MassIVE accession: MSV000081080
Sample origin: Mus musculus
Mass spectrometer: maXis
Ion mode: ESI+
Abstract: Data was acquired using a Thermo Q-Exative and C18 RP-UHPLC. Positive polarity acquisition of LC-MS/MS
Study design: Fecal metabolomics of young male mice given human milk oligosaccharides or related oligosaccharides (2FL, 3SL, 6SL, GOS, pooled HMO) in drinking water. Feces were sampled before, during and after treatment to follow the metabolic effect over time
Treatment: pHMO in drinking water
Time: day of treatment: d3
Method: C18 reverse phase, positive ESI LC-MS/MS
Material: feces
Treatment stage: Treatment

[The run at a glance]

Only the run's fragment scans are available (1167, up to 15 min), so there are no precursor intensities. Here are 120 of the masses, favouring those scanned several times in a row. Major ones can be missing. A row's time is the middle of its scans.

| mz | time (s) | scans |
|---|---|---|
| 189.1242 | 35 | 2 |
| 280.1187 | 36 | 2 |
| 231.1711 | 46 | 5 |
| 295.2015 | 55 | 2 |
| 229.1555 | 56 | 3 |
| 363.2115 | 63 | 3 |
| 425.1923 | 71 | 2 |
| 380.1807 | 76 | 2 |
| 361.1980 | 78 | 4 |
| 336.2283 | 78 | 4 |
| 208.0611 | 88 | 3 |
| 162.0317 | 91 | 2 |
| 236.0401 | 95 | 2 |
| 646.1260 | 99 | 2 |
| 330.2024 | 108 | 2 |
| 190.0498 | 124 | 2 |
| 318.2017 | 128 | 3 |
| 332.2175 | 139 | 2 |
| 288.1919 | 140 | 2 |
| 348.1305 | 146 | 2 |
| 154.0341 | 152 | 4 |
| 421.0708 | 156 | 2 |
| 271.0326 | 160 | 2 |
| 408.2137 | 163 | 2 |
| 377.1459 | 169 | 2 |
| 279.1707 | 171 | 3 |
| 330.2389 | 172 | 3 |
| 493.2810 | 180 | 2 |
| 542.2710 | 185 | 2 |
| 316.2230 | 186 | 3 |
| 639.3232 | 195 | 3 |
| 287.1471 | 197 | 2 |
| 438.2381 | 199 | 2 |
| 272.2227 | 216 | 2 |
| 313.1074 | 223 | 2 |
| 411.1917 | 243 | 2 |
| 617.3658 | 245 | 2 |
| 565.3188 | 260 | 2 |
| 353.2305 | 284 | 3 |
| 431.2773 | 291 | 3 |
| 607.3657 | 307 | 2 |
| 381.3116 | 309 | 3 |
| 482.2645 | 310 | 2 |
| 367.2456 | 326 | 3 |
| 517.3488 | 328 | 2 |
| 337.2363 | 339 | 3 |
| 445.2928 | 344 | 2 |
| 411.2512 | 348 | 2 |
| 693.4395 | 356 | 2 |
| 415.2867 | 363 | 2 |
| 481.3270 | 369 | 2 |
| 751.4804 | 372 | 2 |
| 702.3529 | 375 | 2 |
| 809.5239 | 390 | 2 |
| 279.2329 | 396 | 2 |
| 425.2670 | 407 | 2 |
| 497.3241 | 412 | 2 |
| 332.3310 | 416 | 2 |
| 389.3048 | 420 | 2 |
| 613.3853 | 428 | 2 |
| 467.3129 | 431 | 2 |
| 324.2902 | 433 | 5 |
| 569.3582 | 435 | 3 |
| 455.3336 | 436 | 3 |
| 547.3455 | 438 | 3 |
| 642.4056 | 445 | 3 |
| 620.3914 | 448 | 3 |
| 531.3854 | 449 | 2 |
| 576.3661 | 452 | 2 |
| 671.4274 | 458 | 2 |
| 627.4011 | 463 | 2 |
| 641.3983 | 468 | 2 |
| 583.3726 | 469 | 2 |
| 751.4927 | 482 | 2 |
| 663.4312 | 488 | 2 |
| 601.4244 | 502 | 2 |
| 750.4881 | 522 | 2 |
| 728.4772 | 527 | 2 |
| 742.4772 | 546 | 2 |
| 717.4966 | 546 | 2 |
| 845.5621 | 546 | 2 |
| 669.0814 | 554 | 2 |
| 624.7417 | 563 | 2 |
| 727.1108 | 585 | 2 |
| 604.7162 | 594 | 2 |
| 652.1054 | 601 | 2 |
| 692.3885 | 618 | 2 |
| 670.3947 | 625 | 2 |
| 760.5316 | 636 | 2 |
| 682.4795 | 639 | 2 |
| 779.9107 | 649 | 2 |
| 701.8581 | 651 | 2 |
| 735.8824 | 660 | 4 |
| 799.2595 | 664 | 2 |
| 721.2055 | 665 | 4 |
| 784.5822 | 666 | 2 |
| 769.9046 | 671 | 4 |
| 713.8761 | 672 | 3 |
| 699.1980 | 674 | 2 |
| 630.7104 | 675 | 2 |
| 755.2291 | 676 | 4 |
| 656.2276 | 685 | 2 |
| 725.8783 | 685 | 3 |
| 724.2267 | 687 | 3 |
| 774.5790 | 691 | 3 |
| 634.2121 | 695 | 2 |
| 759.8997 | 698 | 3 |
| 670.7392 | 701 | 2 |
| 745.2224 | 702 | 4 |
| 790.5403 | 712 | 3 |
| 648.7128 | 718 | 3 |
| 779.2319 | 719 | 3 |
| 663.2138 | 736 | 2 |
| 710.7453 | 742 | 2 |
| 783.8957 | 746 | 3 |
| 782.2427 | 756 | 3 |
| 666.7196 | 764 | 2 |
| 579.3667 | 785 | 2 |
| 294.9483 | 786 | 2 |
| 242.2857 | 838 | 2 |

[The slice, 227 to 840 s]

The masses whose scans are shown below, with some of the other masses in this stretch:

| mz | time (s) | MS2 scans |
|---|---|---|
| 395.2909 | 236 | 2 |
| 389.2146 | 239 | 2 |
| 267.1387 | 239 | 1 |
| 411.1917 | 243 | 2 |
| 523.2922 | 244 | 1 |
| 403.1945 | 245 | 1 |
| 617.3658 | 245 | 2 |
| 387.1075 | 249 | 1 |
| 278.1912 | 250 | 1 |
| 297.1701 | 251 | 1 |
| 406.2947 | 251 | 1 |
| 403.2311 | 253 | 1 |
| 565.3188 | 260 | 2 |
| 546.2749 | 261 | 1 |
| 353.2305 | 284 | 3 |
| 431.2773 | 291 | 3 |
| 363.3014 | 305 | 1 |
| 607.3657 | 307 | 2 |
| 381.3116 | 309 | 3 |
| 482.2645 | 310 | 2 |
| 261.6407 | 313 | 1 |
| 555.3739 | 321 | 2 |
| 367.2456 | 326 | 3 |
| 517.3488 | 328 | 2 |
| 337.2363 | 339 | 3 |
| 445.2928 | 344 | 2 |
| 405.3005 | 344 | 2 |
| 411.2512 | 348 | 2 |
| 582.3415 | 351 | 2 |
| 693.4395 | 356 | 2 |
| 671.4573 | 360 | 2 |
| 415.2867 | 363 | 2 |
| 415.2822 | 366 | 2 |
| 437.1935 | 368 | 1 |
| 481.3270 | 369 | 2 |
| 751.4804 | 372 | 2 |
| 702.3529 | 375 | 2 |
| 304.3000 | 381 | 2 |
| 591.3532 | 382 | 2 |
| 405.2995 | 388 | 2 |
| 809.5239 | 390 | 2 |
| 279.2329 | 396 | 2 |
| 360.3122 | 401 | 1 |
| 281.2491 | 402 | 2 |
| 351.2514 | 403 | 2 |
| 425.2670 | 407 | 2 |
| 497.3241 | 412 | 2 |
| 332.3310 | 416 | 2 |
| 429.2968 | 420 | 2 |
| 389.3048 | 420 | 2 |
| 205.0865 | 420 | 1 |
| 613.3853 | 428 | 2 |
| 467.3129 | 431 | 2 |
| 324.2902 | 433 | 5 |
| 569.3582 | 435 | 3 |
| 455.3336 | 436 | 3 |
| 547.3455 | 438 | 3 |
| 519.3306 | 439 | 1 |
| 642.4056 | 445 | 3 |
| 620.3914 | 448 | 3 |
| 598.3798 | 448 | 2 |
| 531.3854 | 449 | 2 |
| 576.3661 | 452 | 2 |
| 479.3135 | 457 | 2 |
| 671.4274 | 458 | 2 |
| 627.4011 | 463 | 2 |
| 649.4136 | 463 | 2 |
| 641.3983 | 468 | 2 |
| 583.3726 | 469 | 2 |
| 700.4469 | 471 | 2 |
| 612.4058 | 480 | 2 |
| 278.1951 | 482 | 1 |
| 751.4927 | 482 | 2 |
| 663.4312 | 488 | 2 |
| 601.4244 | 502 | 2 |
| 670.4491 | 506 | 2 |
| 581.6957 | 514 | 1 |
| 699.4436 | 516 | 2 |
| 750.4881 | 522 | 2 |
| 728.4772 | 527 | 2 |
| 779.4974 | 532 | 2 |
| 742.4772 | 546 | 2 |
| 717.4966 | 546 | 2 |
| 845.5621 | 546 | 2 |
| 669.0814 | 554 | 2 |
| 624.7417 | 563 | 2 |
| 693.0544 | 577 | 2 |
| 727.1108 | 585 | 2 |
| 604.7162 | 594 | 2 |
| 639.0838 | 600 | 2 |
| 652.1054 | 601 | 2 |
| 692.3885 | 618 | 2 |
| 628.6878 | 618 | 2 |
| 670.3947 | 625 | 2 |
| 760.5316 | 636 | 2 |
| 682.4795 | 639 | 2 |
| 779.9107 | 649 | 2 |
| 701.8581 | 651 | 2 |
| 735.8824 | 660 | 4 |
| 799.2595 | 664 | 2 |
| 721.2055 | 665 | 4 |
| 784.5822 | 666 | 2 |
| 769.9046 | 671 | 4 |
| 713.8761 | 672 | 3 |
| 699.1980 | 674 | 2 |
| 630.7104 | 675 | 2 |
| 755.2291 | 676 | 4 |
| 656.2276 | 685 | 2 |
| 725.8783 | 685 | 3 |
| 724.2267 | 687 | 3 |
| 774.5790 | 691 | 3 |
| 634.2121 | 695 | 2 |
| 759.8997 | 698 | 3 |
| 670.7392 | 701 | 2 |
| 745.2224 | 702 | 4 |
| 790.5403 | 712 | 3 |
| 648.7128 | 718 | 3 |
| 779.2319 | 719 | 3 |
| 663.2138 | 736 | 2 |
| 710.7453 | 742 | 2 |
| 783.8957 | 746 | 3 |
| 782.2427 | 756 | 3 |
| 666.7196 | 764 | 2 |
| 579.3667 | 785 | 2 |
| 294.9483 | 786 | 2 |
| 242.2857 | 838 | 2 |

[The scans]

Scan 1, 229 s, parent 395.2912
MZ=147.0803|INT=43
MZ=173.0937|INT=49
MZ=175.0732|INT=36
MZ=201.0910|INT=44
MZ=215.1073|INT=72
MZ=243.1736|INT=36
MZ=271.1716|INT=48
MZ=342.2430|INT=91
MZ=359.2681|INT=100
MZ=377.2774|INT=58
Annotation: Mass differences fit 2 H2O to 359.2681. Tentative composition C22H39N2O4+. This scan alone may not settle the call. Estimated probability 0.75.

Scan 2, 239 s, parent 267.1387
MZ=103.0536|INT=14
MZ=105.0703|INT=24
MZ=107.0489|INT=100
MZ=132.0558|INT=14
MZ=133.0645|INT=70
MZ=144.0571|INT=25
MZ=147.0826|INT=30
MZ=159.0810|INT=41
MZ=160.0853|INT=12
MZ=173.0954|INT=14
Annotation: Assigned product ions: 133.0645 C9H9O+, 107.0489 C7H7O+. Ion formula C18H19O2+; adduct and structure open. Estimated probability 0.96.

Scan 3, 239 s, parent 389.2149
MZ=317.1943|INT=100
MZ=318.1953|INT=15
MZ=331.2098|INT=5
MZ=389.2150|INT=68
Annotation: Ion C17H34NaO8+, likely [M+Na]+ of C17H34O8; structure open. This scan alone may not settle the call. Estimated probability 0.76.
Structure candidates for C17H34O8 [M+Na]+, most likely first: CCCCOCCOCCOCCOCCOCCOCCC(=O)O: 0.23 | something else: 0.77

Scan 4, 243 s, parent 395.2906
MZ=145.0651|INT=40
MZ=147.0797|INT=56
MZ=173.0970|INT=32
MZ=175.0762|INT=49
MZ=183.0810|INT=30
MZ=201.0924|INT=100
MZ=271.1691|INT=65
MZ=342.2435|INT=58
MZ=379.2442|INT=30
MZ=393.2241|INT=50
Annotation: Formula candidates: C22H39N2O4+, score 0.33. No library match.

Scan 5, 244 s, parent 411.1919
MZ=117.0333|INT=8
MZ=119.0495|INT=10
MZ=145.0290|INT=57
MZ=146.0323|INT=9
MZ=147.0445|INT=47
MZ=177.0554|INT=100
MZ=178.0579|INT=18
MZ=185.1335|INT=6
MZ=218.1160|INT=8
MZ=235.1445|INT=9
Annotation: Assigned product ions: 177.0554 C10H9O3+, 147.0445 C9H7O2+, 145.0290 C9H5O2+, 119.0495 C8H7O+. [M+H]+ of C23H26N2O5; best candidate, uncertain: COc1cc(C=CC(=O)NCCCCNC(=O)C=Cc2ccc(O)cc2)ccc1O. Estimated probability 0.70.
Structure candidates for C23H26N2O5 [M+H]+, most likely first: COc1cc(C=CC(=O)NCCCCNC(=O)C=Cc2ccc(O)cc2)ccc1O: 0.70 | Coumaroyl feruloylputrescine, COc1cc(C=CC(=O)N(CCCCN)C(=O)C=Cc2ccc(O)cc2)ccc1O: 0.04 | something else: 0.26

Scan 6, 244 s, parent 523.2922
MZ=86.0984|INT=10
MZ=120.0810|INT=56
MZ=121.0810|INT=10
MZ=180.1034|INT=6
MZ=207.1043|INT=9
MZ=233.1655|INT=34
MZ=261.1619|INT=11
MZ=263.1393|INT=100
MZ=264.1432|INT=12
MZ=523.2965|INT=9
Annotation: Ion C29H39N4O5+, likely [M+H]+ of C29H38N4O5; structure open. This scan alone may not settle the call. Estimated probability 0.92.
Structure candidates for C29H38N4O5 [M+H]+, most likely first: CCC(C)C(NC(=O)C(N)Cc1ccccc1)C(=O)N1CCCC1C(=O)NC(Cc1ccccc1)C(=O)O (in silico): 0.09 | CC(C)CC(NC(=O)C(N)Cc1ccccc1)C(=O)N1CCCC1C(=O)NC(Cc1ccccc1)C(=O)O (in silico): 0.08 | something else: 0.83

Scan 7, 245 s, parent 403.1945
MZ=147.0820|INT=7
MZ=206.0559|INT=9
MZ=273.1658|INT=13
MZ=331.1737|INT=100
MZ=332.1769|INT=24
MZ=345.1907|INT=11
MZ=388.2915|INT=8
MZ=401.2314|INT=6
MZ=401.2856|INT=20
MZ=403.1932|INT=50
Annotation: Ion C17H32NaO9+, likely [M+Na]+ of C17H32O9; structure open. This scan alone may not settle the call. Estimated probability 0.77.
Structure candidates for C17H32O9 [M+Na]+, most likely first: C=CCOCCOCCOCCOCCOCCOCCOCC(=O)O: 0.17 | C=COCCOCCOCCOCCOCCOCCOCCC(=O)O: 0.11 | C=CC(=O)OCCOCCOCCOCCOCCOCCOCCO: 0.03 | something else: 0.69

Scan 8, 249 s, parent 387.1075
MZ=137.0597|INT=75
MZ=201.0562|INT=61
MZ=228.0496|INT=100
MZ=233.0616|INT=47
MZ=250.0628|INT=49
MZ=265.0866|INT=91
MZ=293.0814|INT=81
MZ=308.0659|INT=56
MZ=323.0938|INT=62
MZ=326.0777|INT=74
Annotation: Mass differences fit CH2O2 + H2O to 323.0938. Ion C20H19O8+, likely [M+H]+ of C20H18O8; structure open. Estimated probability 0.80.
Structure candidates for C20H18O8 [M+H]+, most likely first: DCA-CC, COc1cc(C2Oc3c(OC)cc(C=CC(=O)O)cc3C2C(=O)O)ccc1O: 0.37 | 8,5'-Diferulic acid, COc1cc(C=C(C(=O)O)c2cc(C=CC(=O)O)cc(OC)c2O)ccc1O: 0.13 | COc1cc(C=C(C(=O)O)C(=Cc2ccc(O)c(OC)c2)C(=O)O)ccc1O: 0.08 | something else: 0.42

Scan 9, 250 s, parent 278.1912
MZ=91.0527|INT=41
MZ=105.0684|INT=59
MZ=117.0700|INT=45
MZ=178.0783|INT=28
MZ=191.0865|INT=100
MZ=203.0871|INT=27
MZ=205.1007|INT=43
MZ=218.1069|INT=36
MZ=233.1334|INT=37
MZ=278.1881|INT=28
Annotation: Mass differences fit C2H7N to 233.1334. Ion formula C20H24N+; adduct and structure open.

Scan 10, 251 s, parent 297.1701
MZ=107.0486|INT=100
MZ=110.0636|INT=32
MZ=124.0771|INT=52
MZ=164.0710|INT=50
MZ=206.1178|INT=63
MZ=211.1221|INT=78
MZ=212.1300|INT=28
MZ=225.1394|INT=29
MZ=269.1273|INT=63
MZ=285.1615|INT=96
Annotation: Fragments with one fitting formula: 124.0771 C7H10NO+. No confident formula. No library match.

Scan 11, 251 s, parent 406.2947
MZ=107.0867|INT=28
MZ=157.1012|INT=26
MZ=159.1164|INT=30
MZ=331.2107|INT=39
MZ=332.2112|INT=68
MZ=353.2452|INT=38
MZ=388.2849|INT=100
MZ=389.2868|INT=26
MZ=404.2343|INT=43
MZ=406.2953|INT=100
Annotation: Mass differences fit H2O to 388.2849. Fragments: 388.2849 C24H38NO3+, 353.2452 C24H33O2+, 159.1164 C12H15+, 107.0867 C8H11+. Tentative composition C24H40NO4+. Estimated probability 0.86.

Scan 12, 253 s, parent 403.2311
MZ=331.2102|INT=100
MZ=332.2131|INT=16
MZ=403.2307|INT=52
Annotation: Ion C18H36NaO8+, likely [M+Na]+ of C18H36O8; structure open. Estimated probability 0.85.

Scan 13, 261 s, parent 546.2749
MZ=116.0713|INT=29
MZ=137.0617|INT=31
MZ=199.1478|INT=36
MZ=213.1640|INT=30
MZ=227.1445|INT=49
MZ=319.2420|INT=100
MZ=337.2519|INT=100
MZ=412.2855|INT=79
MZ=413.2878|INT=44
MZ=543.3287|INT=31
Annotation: Peaks explained: 337.2519 C24H33O+, 319.2420 C24H31+. Tentative composition C26H44NO9S+. Estimated probability 0.59.
Structure candidates for C26H43NO9S [M+H]+, most likely first: CC(CCC(=O)NCC(=O)O)C1CCC2C3C(O)CC4CC(OS(=O)(=O)O)CCC4(C)C3CC(O)C12C: 0.23 | CC(CCC(=O)NCC(=O)O)C1CCC2C3C(OS(=O)(=O)O)CC4CC(O)CCC4(C)C3CC(O)C12C: 0.19 | something else: 0.58

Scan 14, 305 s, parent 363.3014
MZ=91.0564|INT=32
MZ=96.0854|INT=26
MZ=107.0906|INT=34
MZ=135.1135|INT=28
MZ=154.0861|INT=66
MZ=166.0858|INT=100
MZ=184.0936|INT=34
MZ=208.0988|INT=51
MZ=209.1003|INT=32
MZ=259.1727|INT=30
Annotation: Tentative composition C22H39N2O2+. Another ion of the same compound would help confirm this. Much of the strong signal is not assigned to this ion.

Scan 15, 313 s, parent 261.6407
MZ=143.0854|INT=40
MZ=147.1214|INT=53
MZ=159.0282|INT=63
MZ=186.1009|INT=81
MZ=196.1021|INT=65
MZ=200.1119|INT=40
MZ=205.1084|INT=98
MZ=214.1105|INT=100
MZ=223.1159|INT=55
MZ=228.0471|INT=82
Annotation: No confident formula. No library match.

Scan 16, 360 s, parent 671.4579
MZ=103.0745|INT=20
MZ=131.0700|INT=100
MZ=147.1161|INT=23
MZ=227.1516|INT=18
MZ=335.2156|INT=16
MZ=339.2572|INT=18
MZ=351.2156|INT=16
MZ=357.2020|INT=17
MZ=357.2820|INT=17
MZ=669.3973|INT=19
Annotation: Tentative composition C33H67O13+. This scan alone may not settle the call. Much of the strong signal is not assigned to this ion.

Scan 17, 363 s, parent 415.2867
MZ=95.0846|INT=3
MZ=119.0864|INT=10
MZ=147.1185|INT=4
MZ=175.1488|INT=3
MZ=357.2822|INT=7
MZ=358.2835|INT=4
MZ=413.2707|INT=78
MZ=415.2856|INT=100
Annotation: Ion formula C24H40NaO4+; adduct and structure open.

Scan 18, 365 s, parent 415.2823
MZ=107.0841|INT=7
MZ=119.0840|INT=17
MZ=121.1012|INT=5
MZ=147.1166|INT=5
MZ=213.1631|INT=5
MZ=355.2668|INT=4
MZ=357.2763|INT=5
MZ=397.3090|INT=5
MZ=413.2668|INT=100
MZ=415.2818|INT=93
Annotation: Fragments: 355.2668 C24H35O2+, 147.1166 C11H15+, 121.1012 C9H13+. Ion formula C24H40NaO4+; adduct and structure open.

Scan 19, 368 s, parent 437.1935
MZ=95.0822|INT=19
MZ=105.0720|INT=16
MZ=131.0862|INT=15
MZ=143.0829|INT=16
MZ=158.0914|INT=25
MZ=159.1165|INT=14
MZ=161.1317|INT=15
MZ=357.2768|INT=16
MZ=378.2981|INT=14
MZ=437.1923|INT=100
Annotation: Tentative composition C24H30NaO6+.

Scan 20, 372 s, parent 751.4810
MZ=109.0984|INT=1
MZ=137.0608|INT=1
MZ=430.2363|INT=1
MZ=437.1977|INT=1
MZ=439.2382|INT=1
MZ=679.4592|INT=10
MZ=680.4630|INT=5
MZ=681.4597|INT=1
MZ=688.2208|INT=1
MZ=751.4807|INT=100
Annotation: Tentative composition C36H72NaO14+. Another ion of the same compound would help confirm this. Estimated probability 0.78.

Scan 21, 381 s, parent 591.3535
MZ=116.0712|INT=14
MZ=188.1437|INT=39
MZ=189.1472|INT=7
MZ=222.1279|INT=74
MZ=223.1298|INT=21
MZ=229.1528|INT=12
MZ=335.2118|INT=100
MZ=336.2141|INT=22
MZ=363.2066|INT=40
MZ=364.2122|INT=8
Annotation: Peaks explained: 335.2118 C22H27N2O+, 222.1279 C16H16N+. Tentative composition C34H47N4O5+. Estimated probability 0.63.

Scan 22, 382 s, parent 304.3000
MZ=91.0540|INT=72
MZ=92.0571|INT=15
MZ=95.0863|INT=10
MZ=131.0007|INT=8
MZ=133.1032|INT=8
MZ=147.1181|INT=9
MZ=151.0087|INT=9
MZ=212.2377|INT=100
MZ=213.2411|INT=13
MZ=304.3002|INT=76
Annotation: Fragment formulas: 212.2377 C14H30N+, 95.0863 C7H11+, 91.0540 C7H7+. [M]+ of C21H38N; a weak lead is Benzododecinium, CCCCCCCCCCCC[N+](C)(C)Cc1ccccc1 or something close to it. Estimated probability 0.58.

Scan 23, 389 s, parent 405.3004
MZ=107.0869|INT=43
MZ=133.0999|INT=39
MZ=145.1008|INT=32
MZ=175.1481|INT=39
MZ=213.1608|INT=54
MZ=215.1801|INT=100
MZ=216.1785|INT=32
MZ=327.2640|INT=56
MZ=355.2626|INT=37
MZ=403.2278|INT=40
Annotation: Tentative composition C25H41O4+. Much of the strong signal is not assigned to this ion.

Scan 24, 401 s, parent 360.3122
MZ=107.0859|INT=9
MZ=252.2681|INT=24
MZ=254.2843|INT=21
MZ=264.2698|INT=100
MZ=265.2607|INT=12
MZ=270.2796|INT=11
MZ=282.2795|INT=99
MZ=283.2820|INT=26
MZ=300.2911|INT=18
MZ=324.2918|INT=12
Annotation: Mass differences fit 2 H2O to 324.2918, C2H4O2 to 300.2911. Fragments: 282.2795 C18H36NO+, 264.2698 C18H34N+, 254.2843 C17H36N+, 252.2681 C17H34N+. Tentatively the lipid Cer 20:0;O3 (C20H41NO4, [M+H]+). Estimated probability 0.67.

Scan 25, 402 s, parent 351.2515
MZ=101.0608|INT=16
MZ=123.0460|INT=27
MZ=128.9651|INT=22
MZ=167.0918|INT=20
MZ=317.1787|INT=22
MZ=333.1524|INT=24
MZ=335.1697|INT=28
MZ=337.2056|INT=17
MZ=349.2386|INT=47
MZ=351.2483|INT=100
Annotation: Fragments with one fitting formula: 101.0608 C5H9O2+. No confident formula. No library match.

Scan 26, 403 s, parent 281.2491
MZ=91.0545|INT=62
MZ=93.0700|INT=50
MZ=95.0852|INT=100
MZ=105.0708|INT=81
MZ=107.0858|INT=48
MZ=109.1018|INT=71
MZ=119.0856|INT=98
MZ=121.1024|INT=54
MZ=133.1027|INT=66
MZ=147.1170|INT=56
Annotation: Peaks explained: 133.1027 C10H13+, 119.0856 C9H11+, 109.1018 C8H13+, 105.0708 C8H9+, 95.0852 C7H11+, 91.0545 C7H7+. Tentatively the lipid FA 18:2 (C18H32O2, [M+H]+). Estimated probability 0.55.

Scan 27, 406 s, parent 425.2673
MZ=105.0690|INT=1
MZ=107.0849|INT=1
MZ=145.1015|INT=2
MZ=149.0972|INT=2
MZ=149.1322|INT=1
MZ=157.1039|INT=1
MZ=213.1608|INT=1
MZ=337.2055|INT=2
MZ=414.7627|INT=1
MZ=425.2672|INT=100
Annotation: Tentative composition C25H38NaO4+. This scan alone may not settle the call.

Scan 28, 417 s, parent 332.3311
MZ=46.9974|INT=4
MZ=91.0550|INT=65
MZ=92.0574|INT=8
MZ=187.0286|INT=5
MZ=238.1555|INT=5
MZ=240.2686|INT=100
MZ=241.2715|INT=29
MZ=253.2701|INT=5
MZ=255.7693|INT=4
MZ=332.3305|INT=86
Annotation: [M]+ of C23H42N; a weak lead is Benzyl-dimethyl-tetradecylammonium, CCCCCCCCCCCCCC[N+](C)(C)Cc1ccccc1 or something close to it. This scan alone may not settle the call. Estimated probability 0.54.

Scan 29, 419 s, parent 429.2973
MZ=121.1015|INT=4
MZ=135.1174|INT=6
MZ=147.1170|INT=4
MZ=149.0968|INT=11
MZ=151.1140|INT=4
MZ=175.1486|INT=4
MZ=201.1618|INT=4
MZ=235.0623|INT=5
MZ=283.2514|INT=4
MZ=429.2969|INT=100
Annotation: Tentative composition C27H41O4+. This scan alone may not settle the call.

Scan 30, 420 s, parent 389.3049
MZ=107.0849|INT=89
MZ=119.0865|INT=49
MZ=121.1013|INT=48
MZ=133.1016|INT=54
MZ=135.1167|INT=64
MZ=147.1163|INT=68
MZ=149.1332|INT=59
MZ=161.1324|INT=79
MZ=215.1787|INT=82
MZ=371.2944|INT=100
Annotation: Mass differences fit H2O to 371.2944. Likely Methyl Deoxycholate, COC(=O)CCC(C)C1CCC2C3CCC4CC(O)CCC4(C)C3CC(O)C12C or a close isomer (C25H42O4, [M+H-H2O]+). Estimated probability 0.70.
Structure candidates for C25H42O4 [M+H-H2O]+, most likely first: COC(=O)CCC(C)C1CCC2C3C(O)CC4CC(O)CCC4(C)C3CCC12C: 0.05 | Methyl Deoxycholate, COC(=O)CCC(C)C1CCC2C3CCC4CC(O)CCC4(C)C3CC(O)C12C: 0.05 | COC(=O)CCC(C)C1CCC2C3CCC4CC(O)CCC4(C)C3C(O)CC12C: 0.04 | something else: 0.86

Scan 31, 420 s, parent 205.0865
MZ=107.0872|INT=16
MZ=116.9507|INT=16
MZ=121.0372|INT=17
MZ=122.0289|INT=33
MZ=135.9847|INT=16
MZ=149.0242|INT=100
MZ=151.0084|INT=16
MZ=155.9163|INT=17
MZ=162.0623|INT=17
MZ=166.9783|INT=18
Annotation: Mass differences fit C4H8 to 149.0242. Tentative composition C12H13O3+. Much of the strong signal is not assigned to this ion.

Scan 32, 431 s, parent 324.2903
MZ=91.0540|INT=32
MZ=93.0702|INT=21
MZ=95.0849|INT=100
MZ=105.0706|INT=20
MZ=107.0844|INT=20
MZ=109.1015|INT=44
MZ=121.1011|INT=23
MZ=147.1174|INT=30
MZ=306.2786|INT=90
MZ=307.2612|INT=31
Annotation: Mass differences fit H2O to 306.2786. Ion C20H38NO2+, likely [M+H]+ of C20H37NO2; structure open. Estimated probability 0.95.

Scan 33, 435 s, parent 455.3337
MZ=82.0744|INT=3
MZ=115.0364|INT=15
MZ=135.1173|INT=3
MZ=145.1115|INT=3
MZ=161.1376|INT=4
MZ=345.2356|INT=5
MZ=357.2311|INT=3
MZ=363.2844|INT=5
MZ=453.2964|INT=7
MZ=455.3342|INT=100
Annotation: Tentative composition C24H48NaO6+. This scan alone may not settle the call.

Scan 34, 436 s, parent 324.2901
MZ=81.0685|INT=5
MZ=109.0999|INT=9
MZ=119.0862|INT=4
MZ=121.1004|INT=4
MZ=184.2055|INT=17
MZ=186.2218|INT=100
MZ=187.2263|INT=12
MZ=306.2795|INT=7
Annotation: Probably NAE 18:2, C20H37NO2, as [M+H]+. This scan alone may not settle the call. Estimated probability 0.80.

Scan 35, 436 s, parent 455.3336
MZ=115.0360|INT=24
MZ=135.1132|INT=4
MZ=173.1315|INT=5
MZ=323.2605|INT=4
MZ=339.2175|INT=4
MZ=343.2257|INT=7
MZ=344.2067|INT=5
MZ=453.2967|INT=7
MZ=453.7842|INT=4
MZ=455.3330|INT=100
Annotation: Tentative composition C24H48NaO6+. This scan alone may not settle the call.

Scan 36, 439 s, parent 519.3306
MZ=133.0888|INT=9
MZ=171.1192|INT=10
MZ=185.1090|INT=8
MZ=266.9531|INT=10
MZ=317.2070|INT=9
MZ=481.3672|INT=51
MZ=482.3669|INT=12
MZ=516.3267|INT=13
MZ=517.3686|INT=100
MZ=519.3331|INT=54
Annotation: No confident formula. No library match.

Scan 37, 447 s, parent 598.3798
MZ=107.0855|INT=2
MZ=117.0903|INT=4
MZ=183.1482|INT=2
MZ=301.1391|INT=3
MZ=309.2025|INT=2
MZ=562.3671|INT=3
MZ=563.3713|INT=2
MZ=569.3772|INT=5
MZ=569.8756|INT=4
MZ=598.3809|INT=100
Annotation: No confident formula. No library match.

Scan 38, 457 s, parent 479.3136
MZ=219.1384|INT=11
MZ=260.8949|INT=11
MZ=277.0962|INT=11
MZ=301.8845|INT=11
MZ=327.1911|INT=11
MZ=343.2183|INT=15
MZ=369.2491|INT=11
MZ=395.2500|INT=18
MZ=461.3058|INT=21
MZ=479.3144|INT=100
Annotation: Mass differences fit H2O to 461.3058. Tentative composition C29H44NaO4+. This scan alone may not settle the call.

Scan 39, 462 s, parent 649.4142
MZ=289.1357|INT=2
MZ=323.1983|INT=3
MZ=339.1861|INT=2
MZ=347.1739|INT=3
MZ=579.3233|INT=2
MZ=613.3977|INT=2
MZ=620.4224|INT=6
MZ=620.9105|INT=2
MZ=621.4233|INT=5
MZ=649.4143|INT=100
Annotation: Mass differences fit CO to 621.4233, 2 H2O to 613.3977. No confident formula. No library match.

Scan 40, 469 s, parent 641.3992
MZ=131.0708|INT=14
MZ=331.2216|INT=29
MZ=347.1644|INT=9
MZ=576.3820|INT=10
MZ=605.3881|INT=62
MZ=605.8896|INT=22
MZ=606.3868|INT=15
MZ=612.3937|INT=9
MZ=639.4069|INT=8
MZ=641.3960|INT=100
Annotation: No confident formula. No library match.

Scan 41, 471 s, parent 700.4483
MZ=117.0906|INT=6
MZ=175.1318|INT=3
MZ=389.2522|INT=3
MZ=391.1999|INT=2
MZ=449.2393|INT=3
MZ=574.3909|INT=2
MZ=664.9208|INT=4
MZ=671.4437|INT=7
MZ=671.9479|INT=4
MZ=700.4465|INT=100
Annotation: No confident formula. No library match.

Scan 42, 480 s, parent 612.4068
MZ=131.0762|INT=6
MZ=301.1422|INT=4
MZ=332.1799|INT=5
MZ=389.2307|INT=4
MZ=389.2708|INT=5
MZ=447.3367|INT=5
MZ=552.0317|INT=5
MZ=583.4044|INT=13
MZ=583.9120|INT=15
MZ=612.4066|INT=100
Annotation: No confident formula. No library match.

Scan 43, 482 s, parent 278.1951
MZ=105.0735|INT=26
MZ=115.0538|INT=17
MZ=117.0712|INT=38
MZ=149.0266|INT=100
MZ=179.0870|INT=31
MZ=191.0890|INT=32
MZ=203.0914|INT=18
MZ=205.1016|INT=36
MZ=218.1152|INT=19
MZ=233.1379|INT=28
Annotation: Mass differences fit C2H7N to 233.1379. No confident formula. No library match.

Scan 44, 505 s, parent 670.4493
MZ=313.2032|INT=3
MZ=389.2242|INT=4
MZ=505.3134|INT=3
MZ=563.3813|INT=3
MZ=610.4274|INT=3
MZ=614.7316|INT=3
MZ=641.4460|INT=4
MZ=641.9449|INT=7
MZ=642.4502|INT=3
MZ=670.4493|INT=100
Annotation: Mass differences fit C2H4O2 to 610.4274. No confident formula. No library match.

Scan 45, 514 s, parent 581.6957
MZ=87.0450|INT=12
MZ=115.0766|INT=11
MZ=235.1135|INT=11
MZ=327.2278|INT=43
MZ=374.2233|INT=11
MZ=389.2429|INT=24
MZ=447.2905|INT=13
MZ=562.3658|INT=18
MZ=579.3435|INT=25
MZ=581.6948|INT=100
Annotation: Fragments with one fitting formula: 115.0766 C6H11O2+, 87.0450 C4H7O2+. No confident formula. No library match.

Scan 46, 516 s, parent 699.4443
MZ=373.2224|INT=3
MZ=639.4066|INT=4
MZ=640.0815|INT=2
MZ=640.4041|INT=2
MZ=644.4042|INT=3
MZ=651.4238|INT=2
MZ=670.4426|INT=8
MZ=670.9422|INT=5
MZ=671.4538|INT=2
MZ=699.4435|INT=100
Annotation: Mass differences fit CO to 671.4538. No confident formula. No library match.

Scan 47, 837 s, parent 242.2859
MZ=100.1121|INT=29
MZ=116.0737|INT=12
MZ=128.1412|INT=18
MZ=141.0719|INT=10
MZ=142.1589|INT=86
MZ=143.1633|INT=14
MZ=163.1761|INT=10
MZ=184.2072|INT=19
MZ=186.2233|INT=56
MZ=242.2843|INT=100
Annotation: Mass differences fit C4H8 to 186.2233. Ion formula C16H36N+; adduct and structure open. Estimated probability 0.97. Likely class: Organonitrogen compounds. This scan alone may not settle the call.

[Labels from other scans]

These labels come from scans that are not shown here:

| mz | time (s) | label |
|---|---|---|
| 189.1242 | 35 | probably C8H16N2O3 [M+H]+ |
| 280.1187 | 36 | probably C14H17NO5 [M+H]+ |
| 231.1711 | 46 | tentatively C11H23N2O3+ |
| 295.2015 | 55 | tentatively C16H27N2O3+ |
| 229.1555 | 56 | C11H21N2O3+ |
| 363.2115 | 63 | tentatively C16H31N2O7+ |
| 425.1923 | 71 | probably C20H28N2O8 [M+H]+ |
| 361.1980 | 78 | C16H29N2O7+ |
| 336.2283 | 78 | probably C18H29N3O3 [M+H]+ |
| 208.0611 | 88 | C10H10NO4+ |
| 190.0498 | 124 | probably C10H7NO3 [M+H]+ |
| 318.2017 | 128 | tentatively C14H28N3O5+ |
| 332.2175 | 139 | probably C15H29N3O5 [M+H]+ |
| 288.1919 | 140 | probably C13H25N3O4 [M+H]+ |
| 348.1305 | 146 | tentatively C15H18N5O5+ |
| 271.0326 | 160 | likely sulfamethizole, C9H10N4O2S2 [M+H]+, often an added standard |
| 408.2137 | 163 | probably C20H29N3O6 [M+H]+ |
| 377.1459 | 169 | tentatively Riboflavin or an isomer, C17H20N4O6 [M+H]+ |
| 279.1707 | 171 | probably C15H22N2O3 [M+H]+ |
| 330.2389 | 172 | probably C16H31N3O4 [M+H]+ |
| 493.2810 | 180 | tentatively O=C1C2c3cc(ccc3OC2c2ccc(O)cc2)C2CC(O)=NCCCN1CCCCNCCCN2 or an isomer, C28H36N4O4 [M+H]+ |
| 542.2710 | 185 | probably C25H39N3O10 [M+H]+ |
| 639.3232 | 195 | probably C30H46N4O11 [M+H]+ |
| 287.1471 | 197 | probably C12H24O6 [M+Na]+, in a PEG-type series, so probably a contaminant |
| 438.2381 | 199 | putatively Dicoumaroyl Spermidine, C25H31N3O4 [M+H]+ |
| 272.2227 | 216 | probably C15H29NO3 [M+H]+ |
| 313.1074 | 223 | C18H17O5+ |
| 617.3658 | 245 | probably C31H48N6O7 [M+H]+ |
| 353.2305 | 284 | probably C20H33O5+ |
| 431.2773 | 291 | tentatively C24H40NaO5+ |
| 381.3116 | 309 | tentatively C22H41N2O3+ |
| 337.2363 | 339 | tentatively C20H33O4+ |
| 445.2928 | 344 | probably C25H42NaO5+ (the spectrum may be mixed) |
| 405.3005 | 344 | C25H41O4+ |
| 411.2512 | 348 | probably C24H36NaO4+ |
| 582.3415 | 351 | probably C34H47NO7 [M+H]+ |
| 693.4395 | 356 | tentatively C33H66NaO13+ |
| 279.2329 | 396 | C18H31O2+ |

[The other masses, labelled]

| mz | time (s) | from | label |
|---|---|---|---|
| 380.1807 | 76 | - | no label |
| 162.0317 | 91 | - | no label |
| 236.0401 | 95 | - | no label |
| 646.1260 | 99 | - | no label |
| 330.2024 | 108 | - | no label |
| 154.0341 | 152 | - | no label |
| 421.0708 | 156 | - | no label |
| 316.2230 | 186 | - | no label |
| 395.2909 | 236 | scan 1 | tentatively C22H39N2O4+ |
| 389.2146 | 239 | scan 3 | probably C17H34O8 [M+Na]+ |
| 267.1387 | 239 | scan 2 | C18H19O2+ |
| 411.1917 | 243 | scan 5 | tentatively COc1cc(C=CC(=O)NCCCCNC(=O)C=Cc2ccc(O)cc2)ccc1O, C23H26N2O5 [M+H]+ |
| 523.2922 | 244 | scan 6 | probably C29H38N4O5 [M+H]+ |
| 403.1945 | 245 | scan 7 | probably C17H32O9 [M+Na]+ |
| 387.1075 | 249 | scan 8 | probably C20H18O8 [M+H]+ |
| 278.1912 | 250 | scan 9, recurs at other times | probably C20H24N+ (perhaps background, or a peak's tail) |
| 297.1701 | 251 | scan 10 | no label |
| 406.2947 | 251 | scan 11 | tentatively C24H40NO4+ |
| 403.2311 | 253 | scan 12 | probably C18H36O8 [M+Na]+ |
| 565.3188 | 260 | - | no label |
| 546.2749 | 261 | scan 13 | tentatively C26H44NO9S+ |
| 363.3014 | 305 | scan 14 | tentatively C22H39N2O2+ (the spectrum may be mixed) |
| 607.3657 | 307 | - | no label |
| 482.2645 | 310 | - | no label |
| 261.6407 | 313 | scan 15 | no label |
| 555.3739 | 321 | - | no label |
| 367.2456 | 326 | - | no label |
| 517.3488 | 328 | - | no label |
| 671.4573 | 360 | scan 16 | tentatively C33H67O13+ (the spectrum may be mixed) |
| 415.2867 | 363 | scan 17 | probably C24H40NaO4+ |
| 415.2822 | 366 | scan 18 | probably C24H40NaO4+ |
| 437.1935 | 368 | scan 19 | tentatively C24H30NaO6+ |
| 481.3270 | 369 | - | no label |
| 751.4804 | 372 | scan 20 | tentatively C36H72NaO14+ |
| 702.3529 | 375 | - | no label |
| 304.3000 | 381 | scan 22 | tentatively Benzododecinium or an isomer, C21H38N [M]+, usually a lab contaminant |
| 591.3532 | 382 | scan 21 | tentatively C34H47N4O5+ |
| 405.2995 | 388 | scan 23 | tentatively C25H41O4+ (the spectrum may be mixed) |
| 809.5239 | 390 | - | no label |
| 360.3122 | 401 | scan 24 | tentatively Cer 20:0;O3, C20H41NO4 [M+H]+ |
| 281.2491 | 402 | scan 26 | tentatively FA 18:2, C18H32O2 [M+H]+ |
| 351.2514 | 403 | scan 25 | no label |
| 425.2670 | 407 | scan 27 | tentatively C25H38NaO4+ |
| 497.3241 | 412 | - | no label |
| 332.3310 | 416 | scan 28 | tentatively Benzyl-dimethyl-tetradecylammonium or an isomer, C23H42N [M]+, usually a lab contaminant |
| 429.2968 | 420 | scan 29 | tentatively C27H41O4+ |
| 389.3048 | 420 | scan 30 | likely Methyl Deoxycholate or an isomer, C25H42O4 [M+H-H2O]+ |
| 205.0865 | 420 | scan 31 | tentatively C12H13O3+ (the spectrum may be mixed) |
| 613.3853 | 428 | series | likely a PEG-type polymer or detergent, in a series 44.026 Da apart in neutral mass |
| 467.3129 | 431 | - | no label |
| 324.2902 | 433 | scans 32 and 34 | likely NAE 18:2, C20H37NO2 [M+H]+ |
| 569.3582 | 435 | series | likely a PEG-type polymer or detergent, in a series 44.026 Da apart in neutral mass |
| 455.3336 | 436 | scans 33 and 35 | tentatively C24H48NaO6+ |
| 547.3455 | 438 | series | likely a PEG-type polymer or detergent, in a series 44.026 Da apart in neutral mass |
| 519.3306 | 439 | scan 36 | no label |
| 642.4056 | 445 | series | likely a PEG-type polymer or detergent, in a series 44.026 Da apart in neutral mass |
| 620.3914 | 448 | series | likely a PEG-type polymer or detergent, in a series 44.026 Da apart in neutral mass |
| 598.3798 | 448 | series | likely a PEG-type polymer or detergent, in a series 44.026 Da apart in neutral mass |
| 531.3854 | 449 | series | likely a PEG-type polymer or detergent, in a series 44.026 Da apart in neutral mass |
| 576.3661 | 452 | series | likely a PEG-type polymer or detergent, in a series 44.026 Da apart in neutral mass |
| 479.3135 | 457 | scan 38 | tentatively C29H44NaO4+ |
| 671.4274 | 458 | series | likely a PEG-type polymer or detergent, in a series 44.026 Da apart in neutral mass |
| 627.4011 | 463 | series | likely a PEG-type polymer or detergent, in a series 44.026 Da apart in neutral mass |
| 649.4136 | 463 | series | likely a PEG-type polymer or detergent, in a series 44.026 Da apart in neutral mass |
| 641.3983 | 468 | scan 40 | no label |
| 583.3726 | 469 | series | likely a PEG-type polymer or detergent, in a series 44.026 Da apart in neutral mass |
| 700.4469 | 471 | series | likely a PEG-type polymer or detergent, in a series 44.026 Da apart in neutral mass |
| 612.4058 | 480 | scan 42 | no label |
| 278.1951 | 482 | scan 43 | no label |
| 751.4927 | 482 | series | likely a PEG-type polymer or detergent, in a series 44.026 Da apart in neutral mass |
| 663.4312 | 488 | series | likely a PEG-type polymer or detergent, in a series 44.026 Da apart in neutral mass |
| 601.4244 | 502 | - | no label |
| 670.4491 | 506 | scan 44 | no label |
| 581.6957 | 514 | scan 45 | no label |
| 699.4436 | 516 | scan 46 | no label |
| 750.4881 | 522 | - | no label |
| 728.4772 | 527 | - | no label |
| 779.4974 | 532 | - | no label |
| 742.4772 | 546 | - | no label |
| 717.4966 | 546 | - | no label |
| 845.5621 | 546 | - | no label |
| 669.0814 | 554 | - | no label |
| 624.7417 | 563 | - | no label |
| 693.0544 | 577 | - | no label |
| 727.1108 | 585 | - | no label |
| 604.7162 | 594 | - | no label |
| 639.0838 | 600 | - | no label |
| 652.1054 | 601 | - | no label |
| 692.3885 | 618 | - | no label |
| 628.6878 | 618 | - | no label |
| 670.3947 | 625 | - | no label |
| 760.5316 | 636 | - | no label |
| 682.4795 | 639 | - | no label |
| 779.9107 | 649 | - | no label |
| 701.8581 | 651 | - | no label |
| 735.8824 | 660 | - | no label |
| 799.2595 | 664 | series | likely a PEG-type polymer or detergent, in a series 44.026 Da apart in neutral mass |
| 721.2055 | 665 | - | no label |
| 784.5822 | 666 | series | likely a PEG-type polymer or detergent, in a series 44.026 Da apart in neutral mass |
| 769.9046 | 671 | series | likely a PEG-type polymer or detergent, in a series 44.026 Da apart in neutral mass |
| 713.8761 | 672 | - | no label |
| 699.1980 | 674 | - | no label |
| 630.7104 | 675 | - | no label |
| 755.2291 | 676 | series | likely a PEG-type polymer or detergent, in a series 44.026 Da apart in neutral mass |
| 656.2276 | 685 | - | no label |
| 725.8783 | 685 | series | likely a PEG-type polymer or detergent, in a series 44.026 Da apart in neutral mass |
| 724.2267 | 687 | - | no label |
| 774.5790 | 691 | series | likely a PEG-type polymer or detergent, in a series 44.026 Da apart in neutral mass |
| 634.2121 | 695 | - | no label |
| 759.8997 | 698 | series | likely a PEG-type polymer or detergent, in a series 44.026 Da apart in neutral mass |
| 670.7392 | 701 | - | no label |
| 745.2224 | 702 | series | likely a PEG-type polymer or detergent, in a series 44.026 Da apart in neutral mass |
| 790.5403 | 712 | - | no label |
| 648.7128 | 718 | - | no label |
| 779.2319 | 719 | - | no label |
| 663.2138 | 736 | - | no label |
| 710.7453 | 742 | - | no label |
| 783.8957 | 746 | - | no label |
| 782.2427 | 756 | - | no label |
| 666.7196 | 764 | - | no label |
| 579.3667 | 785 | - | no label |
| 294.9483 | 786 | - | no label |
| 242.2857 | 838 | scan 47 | probably C16H36N+ |